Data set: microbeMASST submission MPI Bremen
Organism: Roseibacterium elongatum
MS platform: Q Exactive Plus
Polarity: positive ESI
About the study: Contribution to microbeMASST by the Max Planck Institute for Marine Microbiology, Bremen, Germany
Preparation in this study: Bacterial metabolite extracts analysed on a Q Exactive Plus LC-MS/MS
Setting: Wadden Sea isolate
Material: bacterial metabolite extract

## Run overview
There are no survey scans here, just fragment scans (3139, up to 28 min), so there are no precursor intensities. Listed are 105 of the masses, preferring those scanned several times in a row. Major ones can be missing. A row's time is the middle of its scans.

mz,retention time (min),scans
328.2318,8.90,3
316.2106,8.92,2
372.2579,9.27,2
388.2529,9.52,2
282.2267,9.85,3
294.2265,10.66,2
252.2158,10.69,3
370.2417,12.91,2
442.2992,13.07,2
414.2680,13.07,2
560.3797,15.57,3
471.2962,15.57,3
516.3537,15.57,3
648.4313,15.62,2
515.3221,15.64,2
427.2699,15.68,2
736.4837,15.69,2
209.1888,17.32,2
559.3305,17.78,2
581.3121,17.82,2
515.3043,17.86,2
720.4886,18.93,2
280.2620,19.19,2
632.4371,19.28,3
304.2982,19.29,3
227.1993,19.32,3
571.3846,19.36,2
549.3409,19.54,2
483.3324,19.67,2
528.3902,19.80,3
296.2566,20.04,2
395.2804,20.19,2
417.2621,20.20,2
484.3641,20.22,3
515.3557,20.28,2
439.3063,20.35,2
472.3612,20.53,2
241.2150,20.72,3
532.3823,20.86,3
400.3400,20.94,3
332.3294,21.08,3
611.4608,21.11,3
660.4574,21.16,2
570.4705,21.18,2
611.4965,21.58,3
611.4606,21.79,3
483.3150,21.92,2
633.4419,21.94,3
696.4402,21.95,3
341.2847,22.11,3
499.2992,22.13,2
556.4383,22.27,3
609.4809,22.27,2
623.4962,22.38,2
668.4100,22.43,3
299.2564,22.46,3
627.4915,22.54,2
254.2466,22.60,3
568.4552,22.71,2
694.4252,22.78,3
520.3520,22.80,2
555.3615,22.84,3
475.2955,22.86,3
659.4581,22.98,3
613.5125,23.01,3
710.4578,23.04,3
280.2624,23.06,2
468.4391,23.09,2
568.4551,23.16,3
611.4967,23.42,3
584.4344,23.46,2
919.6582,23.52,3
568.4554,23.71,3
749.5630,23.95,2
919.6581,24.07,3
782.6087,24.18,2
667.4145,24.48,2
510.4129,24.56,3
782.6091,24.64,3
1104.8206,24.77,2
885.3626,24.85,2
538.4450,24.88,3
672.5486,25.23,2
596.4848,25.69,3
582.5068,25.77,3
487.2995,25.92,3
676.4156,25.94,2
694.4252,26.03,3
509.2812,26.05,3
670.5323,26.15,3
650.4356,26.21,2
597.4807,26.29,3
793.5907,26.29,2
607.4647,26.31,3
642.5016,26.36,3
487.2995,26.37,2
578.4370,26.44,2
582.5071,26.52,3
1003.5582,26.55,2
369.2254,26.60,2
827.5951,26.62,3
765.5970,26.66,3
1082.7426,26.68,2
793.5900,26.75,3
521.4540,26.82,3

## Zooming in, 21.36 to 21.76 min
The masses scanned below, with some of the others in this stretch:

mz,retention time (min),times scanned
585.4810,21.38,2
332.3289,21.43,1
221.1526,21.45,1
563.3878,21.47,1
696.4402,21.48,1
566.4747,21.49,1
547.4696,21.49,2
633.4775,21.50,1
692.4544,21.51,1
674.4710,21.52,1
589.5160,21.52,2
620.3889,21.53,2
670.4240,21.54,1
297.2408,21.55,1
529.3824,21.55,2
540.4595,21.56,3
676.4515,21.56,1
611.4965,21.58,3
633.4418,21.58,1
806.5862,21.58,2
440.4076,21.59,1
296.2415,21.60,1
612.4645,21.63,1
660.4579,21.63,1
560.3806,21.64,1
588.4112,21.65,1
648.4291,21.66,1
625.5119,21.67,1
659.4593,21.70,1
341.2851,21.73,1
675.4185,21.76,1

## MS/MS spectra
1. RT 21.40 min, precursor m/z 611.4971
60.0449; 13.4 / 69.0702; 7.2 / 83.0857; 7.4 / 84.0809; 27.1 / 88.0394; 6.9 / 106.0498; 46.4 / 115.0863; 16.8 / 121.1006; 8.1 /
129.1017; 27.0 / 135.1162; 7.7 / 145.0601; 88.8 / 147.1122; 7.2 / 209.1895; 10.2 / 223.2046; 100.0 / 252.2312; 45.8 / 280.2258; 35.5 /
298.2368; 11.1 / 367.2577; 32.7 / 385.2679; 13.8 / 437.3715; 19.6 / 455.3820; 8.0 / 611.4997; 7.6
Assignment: Likely formula C35H66N2O6 ([M+H]+, ion C35H67N2O6+). Class: Carboxylic acids and derivatives. A better scan would help confirm this.
Fragment ions:
m/z 611.4997 C35H67N2O6+ (precursor)
m/z 455.3820 C26H51N2O4+
m/z 385.2679 C20H37N2O5+
m/z 367.2577 C20H35N2O4+
m/z 298.2368 C17H32NO3+
m/z 280.2258 C17H30NO2+
m/z 252.2312 C16H30NO+
m/z 223.2046 C15H27O+
m/z 209.1895 C14H25O+
m/z 147.1122 C6H15N2O2+
m/z 145.0601 C5H9N2O3+
m/z 135.1162 C10H15+
m/z 129.1017 C6H13N2O+
m/z 121.1006 C9H13+
m/z 115.0863 C5H11N2O+
m/z 106.0498 C3H8NO3+
m/z 88.0394 C3H6NO2+
m/z 84.0809 C5H10N+
m/z 83.0857 C6H11+
m/z 69.0702 C5H9+
m/z 60.0449 C2H6NO+

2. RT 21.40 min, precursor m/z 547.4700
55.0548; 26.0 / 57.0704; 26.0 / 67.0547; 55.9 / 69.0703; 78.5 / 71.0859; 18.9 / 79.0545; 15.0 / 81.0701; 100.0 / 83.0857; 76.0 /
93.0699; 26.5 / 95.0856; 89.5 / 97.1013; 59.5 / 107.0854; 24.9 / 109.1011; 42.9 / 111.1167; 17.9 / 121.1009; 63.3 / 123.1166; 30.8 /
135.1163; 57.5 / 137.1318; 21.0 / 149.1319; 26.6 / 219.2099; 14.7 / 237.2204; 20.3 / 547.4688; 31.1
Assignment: Likely formula C35H64O5 ([M+H-H2O]+, ion C35H63O4+).
Fragment ions:
m/z 547.4688 C35H63O4+ (precursor)
m/z 237.2204 C16H29O+
m/z 219.2099 C16H27+
m/z 149.1319 C11H17+
m/z 137.1318 C10H17+
m/z 135.1163 C10H15+
m/z 121.1009 C9H13+
m/z 111.1167 C8H15+
m/z 109.1011 C8H13+
m/z 107.0854 C8H11+
m/z 97.1013 C7H13+
m/z 95.0856 C7H11+
m/z 93.0699 C7H9+
m/z 83.0857 C6H11+
m/z 81.0701 C6H9+
m/z 79.0545 C6H7+
m/z 71.0859 C5H11+
m/z 69.0703 C5H9+
m/z 67.0547 C5H7+
m/z 57.0704 C4H9+
m/z 55.0548 C4H7+

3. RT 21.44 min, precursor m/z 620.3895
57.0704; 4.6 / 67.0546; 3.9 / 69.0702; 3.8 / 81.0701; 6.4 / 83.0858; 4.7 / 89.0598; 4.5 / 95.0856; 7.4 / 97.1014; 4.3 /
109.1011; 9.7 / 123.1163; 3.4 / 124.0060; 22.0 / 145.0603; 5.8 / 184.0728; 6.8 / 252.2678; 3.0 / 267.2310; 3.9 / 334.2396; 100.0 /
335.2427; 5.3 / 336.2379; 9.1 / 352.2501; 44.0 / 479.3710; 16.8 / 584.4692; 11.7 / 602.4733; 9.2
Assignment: Composition C31H59NO9P+; not identified further. A better scan would help confirm this.

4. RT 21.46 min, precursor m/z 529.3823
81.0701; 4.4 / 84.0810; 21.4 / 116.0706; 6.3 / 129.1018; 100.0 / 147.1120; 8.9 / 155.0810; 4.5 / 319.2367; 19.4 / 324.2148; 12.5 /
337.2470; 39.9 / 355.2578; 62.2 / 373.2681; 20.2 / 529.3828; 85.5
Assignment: Candidate ion formulas, none certain: C28H53N2O7+, score 0.87. The first would be C28H52N2O7 as [M+H]+. Assuming C28H53N2O7+: assigned product ions: 373.2681 C19H37N2O5+, 355.2578 C19H35N2O4+, 337.2470 C19H33N2O3+, 155.0810 C7H11N2O2+, 147.1120 C6H15N2O2+, 129.1018 C6H13N2O+, 116.0706 C5H10NO2+, 84.0810 C5H10N+, 81.0701 C6H9+.

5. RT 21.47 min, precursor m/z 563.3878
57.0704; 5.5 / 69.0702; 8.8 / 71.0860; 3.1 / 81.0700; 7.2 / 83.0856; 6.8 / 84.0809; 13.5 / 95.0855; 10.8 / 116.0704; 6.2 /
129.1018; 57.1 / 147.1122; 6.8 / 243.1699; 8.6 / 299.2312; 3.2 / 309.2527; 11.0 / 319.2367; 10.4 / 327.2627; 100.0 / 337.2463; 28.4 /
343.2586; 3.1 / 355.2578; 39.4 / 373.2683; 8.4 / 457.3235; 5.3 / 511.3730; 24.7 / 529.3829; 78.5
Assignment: Fragments with one fitting formula: 147.1122 C6H15N2O2+, 129.1018 C6H13N2O+, 116.0704 C5H10NO2+, 95.0855 C7H11+, 84.0809 C5H10N+, 83.0856 C6H11+, 81.0700 C6H9+, 69.0702 C5H9+, 57.0704 C4H9+. Candidate ion formulas, none certain: C28H55N2O9+, score 0.40.

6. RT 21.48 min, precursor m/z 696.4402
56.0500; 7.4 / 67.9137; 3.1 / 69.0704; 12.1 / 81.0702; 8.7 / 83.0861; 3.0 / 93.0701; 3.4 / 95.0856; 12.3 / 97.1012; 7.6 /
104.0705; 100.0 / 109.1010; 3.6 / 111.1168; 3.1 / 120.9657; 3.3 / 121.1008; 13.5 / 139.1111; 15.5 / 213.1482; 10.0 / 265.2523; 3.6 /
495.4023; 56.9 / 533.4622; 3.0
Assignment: Candidate ion formulas, none certain: C34H67NO11P+, score 0.72; C36H62N3O10+, score 0.13; C39H63NNaO8+, score 0.09. The first would be C34H66NO11P as [M+H]+. Assuming C34H67NO11P+: assigned product ions: 495.4023 C30H55O5+, 213.1482 C12H21O3+, 139.1111 C9H15O+, 121.1008 C9H13+, 104.0705 C4H10NO2+, 97.1012 C7H13+, 95.0856 C7H11+, 81.0702 C6H9+, 69.0704 C5H9+, 56.0500 C3H6N+.

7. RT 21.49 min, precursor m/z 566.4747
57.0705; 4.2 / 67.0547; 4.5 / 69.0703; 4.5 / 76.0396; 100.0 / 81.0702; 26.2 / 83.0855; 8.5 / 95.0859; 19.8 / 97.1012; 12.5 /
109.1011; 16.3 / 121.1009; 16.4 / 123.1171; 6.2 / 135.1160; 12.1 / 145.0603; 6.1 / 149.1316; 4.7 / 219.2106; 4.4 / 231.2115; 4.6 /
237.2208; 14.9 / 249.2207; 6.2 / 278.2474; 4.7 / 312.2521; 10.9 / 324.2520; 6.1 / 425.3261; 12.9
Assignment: Likely formula C34H63NO5 ([M+H]+, ion C34H64NO5+).
Candidates for C34H63NO5 [M+H]+, with the chance of each:
0.21 CC(C)CCCCCCCC=CCCC(=O)OC(CCCCCCCCCCCC(C)C)CC(=O)NCC(=O)O
0.07 CCCCCC=CCCCCCCCC(=O)OC(CCCCCCCC)CCCCCCCC(=O)NCC(=O)O
0.03 2-[8-[(Z)-hexadec-9-enoyl]oxyhexadecanoylamino]acetic acid, CCCCCCC=CCCCCCCCC(=O)OC(CCCCCCCC)CCCCCCC(=O)NCC(=O)O
0.69 something else
Fragment ions:
m/z 425.3261 C25H45O5+
m/z 324.2520 C19H34NO3+
m/z 312.2521 C18H34NO3+
m/z 278.2474 C18H32NO+
m/z 249.2207 C17H29O+
m/z 237.2208 C16H29O+
m/z 231.2115 C17H27+
m/z 219.2106 C16H27+
m/z 149.1316 C11H17+
m/z 135.1160 C10H15+
m/z 121.1009 C9H13+
m/z 109.1011 C8H13+
m/z 97.1012 C7H13+
m/z 95.0859 C7H11+
m/z 83.0855 C6H11+
m/z 81.0702 C6H9+
m/z 76.0396 C2H6NO2+
m/z 69.0703 C5H9+
m/z 67.0547 C5H7+
m/z 57.0705 C4H9+

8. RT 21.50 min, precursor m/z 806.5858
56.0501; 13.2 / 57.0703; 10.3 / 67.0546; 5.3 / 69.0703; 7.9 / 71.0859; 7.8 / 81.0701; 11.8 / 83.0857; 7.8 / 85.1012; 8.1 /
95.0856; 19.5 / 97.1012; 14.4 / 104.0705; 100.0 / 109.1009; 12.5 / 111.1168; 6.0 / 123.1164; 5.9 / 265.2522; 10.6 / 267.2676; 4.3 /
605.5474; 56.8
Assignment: A weak lead: PS 37:0, C43H84NO10P, [M+H]+.
Fragment ions:
m/z 605.5474 C39H73O4+
m/z 267.2676 C18H35O+
m/z 265.2522 C18H33O+
m/z 111.1168 C8H15+
m/z 109.1009 C8H13+
m/z 104.0705 C4H10NO2+
m/z 97.1012 C7H13+
m/z 95.0856 C7H11+
m/z 85.1012 C6H13+
m/z 83.0857 C6H11+
m/z 81.0701 C6H9+
m/z 71.0859 C5H11+
m/z 69.0703 C5H9+
m/z 67.0546 C5H7+
m/z 57.0703 C4H9+
m/z 56.0501 C3H6N+

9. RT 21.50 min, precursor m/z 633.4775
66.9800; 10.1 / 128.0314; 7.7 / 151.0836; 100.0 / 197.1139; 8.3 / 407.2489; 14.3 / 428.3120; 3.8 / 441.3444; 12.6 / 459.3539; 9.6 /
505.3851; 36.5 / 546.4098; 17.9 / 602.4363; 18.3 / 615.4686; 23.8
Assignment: Comes out with scan 1, and the two masses fit one molecule, C35H66N2O6, as [M+H]+ there and [M+Na]+ here. From this scan alone: Mass differences fit H2O to 615.4686, CH5N to 602.4363.

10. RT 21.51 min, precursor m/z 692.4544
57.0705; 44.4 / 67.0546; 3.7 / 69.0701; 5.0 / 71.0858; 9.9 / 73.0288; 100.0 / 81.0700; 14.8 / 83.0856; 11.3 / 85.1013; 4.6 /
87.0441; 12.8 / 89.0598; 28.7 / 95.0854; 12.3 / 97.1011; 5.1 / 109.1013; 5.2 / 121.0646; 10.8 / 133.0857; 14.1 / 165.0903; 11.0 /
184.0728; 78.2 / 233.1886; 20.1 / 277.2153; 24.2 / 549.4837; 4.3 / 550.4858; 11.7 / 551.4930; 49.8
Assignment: Fragments with one fitting formula: 133.0857 C6H13O3+, 121.0646 C8H9O+, 109.1013 C8H13+, 97.1011 C7H13+, 95.0854 C7H11+, 89.0598 C4H9O2+, 87.0441 C4H7O2+, 83.0856 C6H11+, 81.0700 C6H9+, 73.0288 C3H5O2+, 71.0858 C5H11+, 57.0705 C4H9+. Commonly read as 89.0598 (polyethylene glycol unit), though other structures fit.

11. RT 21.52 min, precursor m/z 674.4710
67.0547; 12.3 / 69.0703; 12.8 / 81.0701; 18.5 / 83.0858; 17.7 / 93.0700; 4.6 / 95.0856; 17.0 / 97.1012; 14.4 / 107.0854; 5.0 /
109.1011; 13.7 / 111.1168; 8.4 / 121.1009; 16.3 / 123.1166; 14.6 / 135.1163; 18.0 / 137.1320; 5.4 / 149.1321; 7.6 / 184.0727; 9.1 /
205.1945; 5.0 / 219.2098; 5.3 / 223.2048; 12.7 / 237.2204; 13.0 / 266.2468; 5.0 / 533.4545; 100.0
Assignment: Composition C36H69NO8P+; not identified further. Class: Glycerophospholipids.
Fragment ions:
m/z 533.4545 C34H61O4+
m/z 266.2468 C17H32NO+
m/z 237.2204 C16H29O+
m/z 223.2048 C15H27O+
m/z 219.2098 C16H27+
m/z 205.1945 C15H25+
m/z 184.0727 C5H15NO4P+
m/z 149.1321 C11H17+
m/z 137.1320 C10H17+
m/z 135.1163 C10H15+
m/z 121.1009 C9H13+
m/z 111.1168 C8H15+
m/z 109.1011 C8H13+
m/z 107.0854 C8H11+
m/z 97.1012 C7H13+
m/z 95.0856 C7H11+
m/z 93.0700 C7H9+
m/z 83.0858 C6H11+
m/z 81.0701 C6H9+
m/z 69.0703 C5H9+
m/z 67.0547 C5H7+

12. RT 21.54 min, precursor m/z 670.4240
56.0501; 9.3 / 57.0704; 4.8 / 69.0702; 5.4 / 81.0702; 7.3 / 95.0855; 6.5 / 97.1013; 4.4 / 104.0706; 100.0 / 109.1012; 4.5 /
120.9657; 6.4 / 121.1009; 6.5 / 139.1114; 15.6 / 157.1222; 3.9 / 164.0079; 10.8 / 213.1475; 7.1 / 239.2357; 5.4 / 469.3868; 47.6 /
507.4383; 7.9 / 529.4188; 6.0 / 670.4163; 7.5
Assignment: Fragments with one fitting formula: 139.1114 C9H15O+, 121.1009 C9H13+, 104.0706 C4H10NO2+, 95.0855 C7H11+, 81.0702 C6H9+, 69.0702 C5H9+. Candidate ion formulas, none certain: C34H60N3O10+, score 0.36.

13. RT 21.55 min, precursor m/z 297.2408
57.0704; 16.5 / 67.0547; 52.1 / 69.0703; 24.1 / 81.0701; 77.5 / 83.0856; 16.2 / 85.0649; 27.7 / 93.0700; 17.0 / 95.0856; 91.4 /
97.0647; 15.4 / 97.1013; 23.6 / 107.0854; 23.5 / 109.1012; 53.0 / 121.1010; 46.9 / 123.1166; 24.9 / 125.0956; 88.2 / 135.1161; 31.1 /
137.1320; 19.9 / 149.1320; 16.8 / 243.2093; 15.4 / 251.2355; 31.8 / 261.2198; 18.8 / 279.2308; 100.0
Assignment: A weak lead: FA 18:2;O, C18H32O3, [M+H]+.
Fragment ions:
m/z 279.2308 C18H31O2+
m/z 149.1320 C11H17+
m/z 137.1320 C10H17+
m/z 135.1161 C10H15+
m/z 125.0956 C8H13O+
m/z 121.1010 C9H13+
m/z 109.1012 C8H13+
m/z 107.0854 C8H11+
m/z 97.1013 C7H13+
m/z 97.0647 C6H9O+
m/z 95.0856 C7H11+
m/z 93.0700 C7H9+
m/z 85.0649 C5H9O+
m/z 83.0856 C6H11+
m/z 81.0701 C6H9+
m/z 69.0703 C5H9+
m/z 67.0547 C5H7+
m/z 57.0704 C4H9+

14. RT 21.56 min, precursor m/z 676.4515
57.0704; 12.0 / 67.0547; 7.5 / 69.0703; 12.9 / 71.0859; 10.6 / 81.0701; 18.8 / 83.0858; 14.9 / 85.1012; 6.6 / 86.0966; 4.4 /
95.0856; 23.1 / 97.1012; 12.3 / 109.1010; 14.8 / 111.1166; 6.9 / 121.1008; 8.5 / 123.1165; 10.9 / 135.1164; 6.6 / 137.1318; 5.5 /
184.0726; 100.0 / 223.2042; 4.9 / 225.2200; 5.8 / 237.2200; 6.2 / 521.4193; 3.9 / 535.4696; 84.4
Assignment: Fragments with one fitting formula: 137.1318 C10H17+, 135.1164 C10H15+, 121.1008 C9H13+, 111.1166 C8H15+, 109.1010 C8H13+, 97.1012 C7H13+, 95.0856 C7H11+, 85.1012 C6H13+, 83.0858 C6H11+, 81.0701 C6H9+, 71.0859 C5H11+, 69.0703 C5H9+, 67.0547 C5H7+, 57.0704 C4H9+.

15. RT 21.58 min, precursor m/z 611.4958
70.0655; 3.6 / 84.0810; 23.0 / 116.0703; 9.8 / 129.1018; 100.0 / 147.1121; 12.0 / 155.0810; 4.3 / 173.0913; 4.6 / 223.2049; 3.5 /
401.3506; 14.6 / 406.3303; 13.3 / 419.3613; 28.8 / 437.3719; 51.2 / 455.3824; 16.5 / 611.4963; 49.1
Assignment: Candidate ion formulas, none certain: C35H67N2O6+, score 0.61. Assuming C35H67N2O6+: assigned product ions: 455.3824 C26H51N2O4+, 437.3719 C26H49N2O3+, 419.3613 C26H47N2O2+, 406.3303 C25H44NO3+, 173.0913 C7H13N2O3+, 155.0810 C7H11N2O2+, 147.1121 C6H15N2O2+, 129.1018 C6H13N2O+, 116.0703 C5H10NO2+, 84.0810 C5H10N+.

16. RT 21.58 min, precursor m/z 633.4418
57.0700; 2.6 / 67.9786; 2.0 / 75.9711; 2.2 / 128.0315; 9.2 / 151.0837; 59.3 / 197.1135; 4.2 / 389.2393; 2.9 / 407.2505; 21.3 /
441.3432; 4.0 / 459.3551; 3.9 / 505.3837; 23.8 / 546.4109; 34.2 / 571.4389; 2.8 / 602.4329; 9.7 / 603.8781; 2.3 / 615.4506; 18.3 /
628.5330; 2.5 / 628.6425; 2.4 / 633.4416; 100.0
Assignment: Tentatively CCCCC=CCCCCCCCC(=O)OC(CCCCCCC)CCCCCCC(=O)NCC(=O)NC(CO)C(=O)O or a related isomer (C34H62N2O7, [M+Na]+). Class: Carboxylic acids and derivatives. Another ion of the same compound would help confirm this.
Fragment ions:
m/z 633.4416 C34H62N2NaO7+ (precursor)
m/z 546.4109 C31H57NNaO5+
m/z 505.3837 C26H53N2O7+
m/z 459.3551 C26H48N2NaO3+
m/z 441.3432 C26H46N2NaO2+
m/z 407.2505 C20H36N2NaO5+
m/z 389.2393 C20H34N2NaO4+
m/z 197.1135 C6H17N2O5+
m/z 151.0837 C6H12N2NaO+
m/z 128.0315 C3H7NNaO3+
m/z 57.0700 C4H9+

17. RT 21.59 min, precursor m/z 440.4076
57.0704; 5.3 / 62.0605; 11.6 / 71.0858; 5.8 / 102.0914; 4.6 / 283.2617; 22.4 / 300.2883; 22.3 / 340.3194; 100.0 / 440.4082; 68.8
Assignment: Likely formula C27H53NO3 ([M+H]+, ion C27H54NO3+).
Candidates for C27H53NO3 [M+H]+, with the chance of each:
0.20 CCCCCCCCCCCCCCCC(=O)OCCN1C(C)(C)CC(O)CC1(C)C (in silico)
0.80 something else
Fragment ions:
m/z 440.4082 C27H54NO3+ (precursor)
m/z 340.3194 C21H42NO2+
m/z 300.2883 C18H38NO2+
m/z 102.0914 C5H12NO+
m/z 71.0858 C5H11+
m/z 62.0605 C2H8NO+
m/z 57.0704 C4H9+

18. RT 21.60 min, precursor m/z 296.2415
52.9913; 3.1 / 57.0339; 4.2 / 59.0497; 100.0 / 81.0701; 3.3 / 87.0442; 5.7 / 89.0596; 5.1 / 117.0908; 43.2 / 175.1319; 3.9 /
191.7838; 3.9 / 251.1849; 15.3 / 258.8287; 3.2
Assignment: Likely formula C14H30O5 ([M+NH4]+, ion C14H34NO5+).
Candidates for C14H30O5 [M+NH4]+, with the chance of each:
0.27 CCOCC(C)OCC(C)OCC(C)OCC(C)O
0.08 2-[2-[2-(2-ethoxypropoxy)propoxy]propoxy]propan-1-ol, CCOC(C)COC(C)COC(C)COC(C)CO
0.03 CCOCCCOCCCOCCCOCCCO (in silico)
0.62 something else
Fragment ions:
m/z 251.1849 C12H27O5+
m/z 117.0908 C6H13O2+
m/z 89.0596 C4H9O2+
m/z 87.0442 C4H7O2+
m/z 59.0497 C3H7O+
m/z 57.0339 C3H5O+

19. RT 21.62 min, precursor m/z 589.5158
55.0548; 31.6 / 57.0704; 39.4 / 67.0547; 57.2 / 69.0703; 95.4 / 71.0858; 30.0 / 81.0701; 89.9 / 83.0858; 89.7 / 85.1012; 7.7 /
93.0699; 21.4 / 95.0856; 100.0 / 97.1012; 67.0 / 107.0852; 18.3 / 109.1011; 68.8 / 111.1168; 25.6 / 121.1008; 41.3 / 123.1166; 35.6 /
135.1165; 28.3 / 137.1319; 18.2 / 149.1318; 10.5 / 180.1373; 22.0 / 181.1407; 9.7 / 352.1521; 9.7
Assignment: Composition C38H69O4+; not identified further.
Fragment ions:
m/z 149.1318 C11H17+
m/z 137.1319 C10H17+
m/z 135.1165 C10H15+
m/z 121.1008 C9H13+
m/z 111.1168 C8H15+
m/z 109.1011 C8H13+
m/z 107.0852 C8H11+
m/z 97.1012 C7H13+
m/z 95.0856 C7H11+
m/z 93.0699 C7H9+
m/z 85.1012 C6H13+
m/z 83.0858 C6H11+
m/z 81.0701 C6H9+
m/z 71.0858 C5H11+
m/z 69.0703 C5H9+
m/z 67.0547 C5H7+
m/z 57.0704 C4H9+
m/z 55.0548 C4H7+

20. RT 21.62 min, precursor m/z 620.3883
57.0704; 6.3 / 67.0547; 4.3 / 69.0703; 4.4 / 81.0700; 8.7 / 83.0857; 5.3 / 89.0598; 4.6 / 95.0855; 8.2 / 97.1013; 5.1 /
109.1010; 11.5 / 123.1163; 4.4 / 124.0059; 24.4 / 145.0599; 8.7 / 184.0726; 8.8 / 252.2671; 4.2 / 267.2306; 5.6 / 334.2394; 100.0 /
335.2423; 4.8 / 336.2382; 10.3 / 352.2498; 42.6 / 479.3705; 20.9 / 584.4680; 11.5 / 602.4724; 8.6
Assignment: Composition C31H59NO9P+; not identified further. A better scan would help confirm this.

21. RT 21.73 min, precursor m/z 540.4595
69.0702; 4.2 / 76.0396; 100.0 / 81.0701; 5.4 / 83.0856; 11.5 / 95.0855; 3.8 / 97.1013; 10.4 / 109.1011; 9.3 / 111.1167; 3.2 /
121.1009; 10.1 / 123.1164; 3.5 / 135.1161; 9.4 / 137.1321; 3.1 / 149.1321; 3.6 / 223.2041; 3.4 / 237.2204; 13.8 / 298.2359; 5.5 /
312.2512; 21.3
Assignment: Tentatively CC(C)CCCCCCCCCCCC(=O)OC(CCCCCCCCCC(C)C)CC(=O)NCC(=O)O or a related isomer (C32H61NO5, [M+H]+).
Candidates for C32H61NO5 [M+H]+, with the chance of each:
0.14 CC(C)CCCCCCCCCCCC(=O)OC(CCCCCCCCCC(C)C)CC(=O)NCC(=O)O
0.08 2-(8-pentadecanoyloxypentadecanoylamino)acetic acid, CCCCCCCCCCCCCCC(=O)OC(CCCCCCC)CCCCCCC(=O)NCC(=O)O
0.05 2-(8-tetradecanoyloxyhexadecanoylamino)acetic acid, CCCCCCCCCCCCCC(=O)OC(CCCCCCCC)CCCCCCC(=O)NCC(=O)O
0.04 CC(C)CCCCCCCCCCC(=O)OC(CCCCCCCCCCC(C)C)CC(=O)NCC(=O)O
0.69 something else
Fragment ions:
m/z 237.2204 C16H29O+
m/z 135.1161 C10H15+
m/z 121.1009 C9H13+
m/z 109.1011 C8H13+
m/z 97.1013 C7H13+
m/z 83.0856 C6H11+
m/z 81.0701 C6H9+
m/z 76.0396 C2H6NO2+
m/z 69.0702 C5H9+

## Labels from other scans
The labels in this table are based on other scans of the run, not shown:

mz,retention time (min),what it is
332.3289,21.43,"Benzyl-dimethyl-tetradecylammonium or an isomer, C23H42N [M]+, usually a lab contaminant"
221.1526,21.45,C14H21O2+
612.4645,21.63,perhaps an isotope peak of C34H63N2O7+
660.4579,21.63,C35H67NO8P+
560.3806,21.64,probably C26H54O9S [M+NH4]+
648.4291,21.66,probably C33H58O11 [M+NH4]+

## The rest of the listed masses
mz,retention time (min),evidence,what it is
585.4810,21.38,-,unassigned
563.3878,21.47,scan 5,unassigned
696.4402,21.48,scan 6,unassigned
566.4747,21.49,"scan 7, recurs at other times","probably C34H63NO5 [M+H]+ (perhaps background, or a peak's tail)"
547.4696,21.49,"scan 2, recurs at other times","probably C35H64O5 [M+H-H2O]+ (perhaps background, or a peak's tail)"
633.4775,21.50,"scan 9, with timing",probably [M+Na]+ of the molecule that gives 611.4965 (C35H66N2O6)
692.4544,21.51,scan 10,unassigned
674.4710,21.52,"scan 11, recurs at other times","C36H69NO8P+ (perhaps background, or a peak's tail)"
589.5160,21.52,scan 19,C38H69O4+
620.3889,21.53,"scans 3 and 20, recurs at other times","probably C31H59NO9P+ (perhaps background, or a peak's tail)"
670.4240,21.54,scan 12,unassigned
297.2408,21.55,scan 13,"tentatively FA 18:2;O, C18H32O3 [M+H]+"
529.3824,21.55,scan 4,unassigned
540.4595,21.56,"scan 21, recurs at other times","tentatively CC(C)CCCCCCCCCCCC(=O)OC(CCCCCCCCCC(C)C)CC(=O)NCC(=O)O or an isomer, C32H61NO5 [M+H]+ (perhaps background, or a peak's tail)"
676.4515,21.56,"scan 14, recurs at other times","unassigned (perhaps background, or a peak's tail)"
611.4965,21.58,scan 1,probably C35H66N2O6 [M+H]+
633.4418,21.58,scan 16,"tentatively CCCCC=CCCCCCCCC(=O)OC(CCCCCCC)CCCCCCC(=O)NCC(=O)NC(CO)C(=O)O or an isomer, C34H62N2O7 [M+Na]+"
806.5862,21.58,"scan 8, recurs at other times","tentatively PS 37:0, C43H84NO10P [M+H]+ (perhaps background, or a peak's tail)"
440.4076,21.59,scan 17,probably C27H53NO3 [M+H]+
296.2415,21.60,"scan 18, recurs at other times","probably C14H30O5 [M+NH4]+ (perhaps background, or a peak's tail)"
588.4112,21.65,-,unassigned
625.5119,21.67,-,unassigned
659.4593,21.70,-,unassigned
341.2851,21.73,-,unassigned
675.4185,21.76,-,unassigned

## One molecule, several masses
- At 21.58 min, 2 masses probably come from one molecule, C35H66N2O6: 611.4965 [M+H]+ and 633.4775 [M+Na]+.